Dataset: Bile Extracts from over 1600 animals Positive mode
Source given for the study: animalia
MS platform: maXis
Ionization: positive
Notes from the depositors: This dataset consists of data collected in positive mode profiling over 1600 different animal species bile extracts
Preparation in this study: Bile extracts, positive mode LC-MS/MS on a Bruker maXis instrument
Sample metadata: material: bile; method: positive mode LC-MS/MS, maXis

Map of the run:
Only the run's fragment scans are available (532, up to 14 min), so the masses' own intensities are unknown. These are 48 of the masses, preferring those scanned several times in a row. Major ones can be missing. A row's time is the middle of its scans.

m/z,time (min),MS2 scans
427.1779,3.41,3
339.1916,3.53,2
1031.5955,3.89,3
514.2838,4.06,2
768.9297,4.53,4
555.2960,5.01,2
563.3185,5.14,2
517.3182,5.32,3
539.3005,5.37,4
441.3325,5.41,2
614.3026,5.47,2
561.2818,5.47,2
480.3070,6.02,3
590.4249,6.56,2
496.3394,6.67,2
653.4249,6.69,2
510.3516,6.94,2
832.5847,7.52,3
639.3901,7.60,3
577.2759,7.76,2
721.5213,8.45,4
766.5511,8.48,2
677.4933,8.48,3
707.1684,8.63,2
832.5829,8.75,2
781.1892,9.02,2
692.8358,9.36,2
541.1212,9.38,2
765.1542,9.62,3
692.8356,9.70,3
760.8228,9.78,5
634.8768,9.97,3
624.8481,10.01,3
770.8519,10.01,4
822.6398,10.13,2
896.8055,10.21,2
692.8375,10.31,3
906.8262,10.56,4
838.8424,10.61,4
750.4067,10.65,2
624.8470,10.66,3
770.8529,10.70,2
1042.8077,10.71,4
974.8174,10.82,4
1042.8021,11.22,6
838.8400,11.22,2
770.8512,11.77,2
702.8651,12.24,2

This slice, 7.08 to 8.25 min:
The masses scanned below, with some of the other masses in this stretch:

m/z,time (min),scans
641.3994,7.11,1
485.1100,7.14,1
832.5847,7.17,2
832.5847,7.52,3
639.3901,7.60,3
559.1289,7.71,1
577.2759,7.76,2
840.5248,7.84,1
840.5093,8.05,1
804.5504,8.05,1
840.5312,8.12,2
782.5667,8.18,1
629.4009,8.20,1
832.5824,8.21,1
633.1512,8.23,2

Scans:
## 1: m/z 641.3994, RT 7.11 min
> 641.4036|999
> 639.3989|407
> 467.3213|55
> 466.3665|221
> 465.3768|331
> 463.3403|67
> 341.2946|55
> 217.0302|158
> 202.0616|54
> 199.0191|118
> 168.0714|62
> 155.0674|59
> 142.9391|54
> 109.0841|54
Ion formula probably C36H58NaO8+.
Peak assignments: 155.0674 C6H12NaO3+ | 199.0191 C6H8NaO6+ | 217.0302 C6H10NaO7+ | 465.3768 C25H53O7+

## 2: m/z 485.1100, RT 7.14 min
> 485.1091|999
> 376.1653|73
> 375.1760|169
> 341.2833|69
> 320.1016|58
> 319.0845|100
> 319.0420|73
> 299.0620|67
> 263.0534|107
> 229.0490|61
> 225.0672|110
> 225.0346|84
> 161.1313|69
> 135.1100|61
Ion formula probably C23H21F3N2NaO3S+. Another ion of the same compound would help confirm this.
Peak assignments: 161.1313 C12H17+ | 485.1091 C23H21F3N2NaO3S+ precursor

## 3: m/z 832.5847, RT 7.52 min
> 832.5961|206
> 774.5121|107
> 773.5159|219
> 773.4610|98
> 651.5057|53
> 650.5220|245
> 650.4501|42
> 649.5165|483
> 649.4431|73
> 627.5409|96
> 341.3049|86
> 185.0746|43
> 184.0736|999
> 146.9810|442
Ion formula probably C46H84NNaO8P+. Likely class: Glycerophospholipids.
Peak assignments: 146.9810 C2H5NaO4P+ | 341.3049 C21H41O3+

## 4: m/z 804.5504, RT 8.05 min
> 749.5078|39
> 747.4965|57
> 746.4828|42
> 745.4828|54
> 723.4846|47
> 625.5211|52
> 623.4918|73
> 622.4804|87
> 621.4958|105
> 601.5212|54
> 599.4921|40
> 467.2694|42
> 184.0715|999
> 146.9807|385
Ion C46H79NO8P+, likely [M+H]+ of C46H78NO8P; structure open. Likely class: Glycerophospholipids.
Peak assignments: 184.0715 C5H15NO4P+ | 745.4828 C43H70O8P+ (C3H9N lost) | 747.4965 C43H72O8P+ (C3H7N lost)

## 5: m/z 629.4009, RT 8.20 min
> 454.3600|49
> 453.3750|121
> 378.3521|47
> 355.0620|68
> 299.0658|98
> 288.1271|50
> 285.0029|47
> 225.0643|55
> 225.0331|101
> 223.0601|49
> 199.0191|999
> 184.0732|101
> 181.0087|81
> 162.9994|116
Ion C35H58NaO8+, likely [M+Na]+ of C35H58O8; structure open.
Candidates for C35H58O8 [M+Na]+, with the chance of each: 14% Cc1c(C)c2c(c(C)c1OC1OC(C(=O)O)C(O)C(O)C1O)CCC(C)(CCCC(C)CCCC(C)CCCC(C)C)O2 (in silico) | 86% something else
Peak assignments: 162.9994 C6H4NaO4+ | 181.0087 C6H6NaO5+ | 199.0191 C6H8NaO6+ | 223.0601 C11H11O5+

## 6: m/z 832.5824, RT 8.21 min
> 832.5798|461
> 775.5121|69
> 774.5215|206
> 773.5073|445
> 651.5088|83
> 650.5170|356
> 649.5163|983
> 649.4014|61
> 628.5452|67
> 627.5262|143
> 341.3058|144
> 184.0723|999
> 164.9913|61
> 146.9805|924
Ion formula probably C46H84NNaO8P+. Likely class: Glycerophospholipids.
Peak assignments: 146.9805 C2H5NaO4P+ | 164.9913 C2H7NaO5P+ | 773.5073 C43H75NaO8P+ (C3H9N lost) | 832.5798 C46H84NNaO8P+ precursor

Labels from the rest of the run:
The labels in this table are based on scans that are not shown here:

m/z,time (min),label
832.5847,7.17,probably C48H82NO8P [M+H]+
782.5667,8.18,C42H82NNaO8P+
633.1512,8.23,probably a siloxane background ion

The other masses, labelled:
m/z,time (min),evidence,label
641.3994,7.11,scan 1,tentatively C36H58NaO8+
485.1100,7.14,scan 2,tentatively C23H21F3N2NaO3S+
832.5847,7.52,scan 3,tentatively C46H84NNaO8P+
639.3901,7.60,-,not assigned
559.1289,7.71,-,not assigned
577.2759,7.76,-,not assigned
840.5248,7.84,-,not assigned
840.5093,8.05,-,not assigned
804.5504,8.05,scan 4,probably C46H78NO8P [M+H]+
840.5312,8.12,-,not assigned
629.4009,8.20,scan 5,probably C35H58O8 [M+Na]+
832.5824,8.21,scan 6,tentatively C46H84NNaO8P+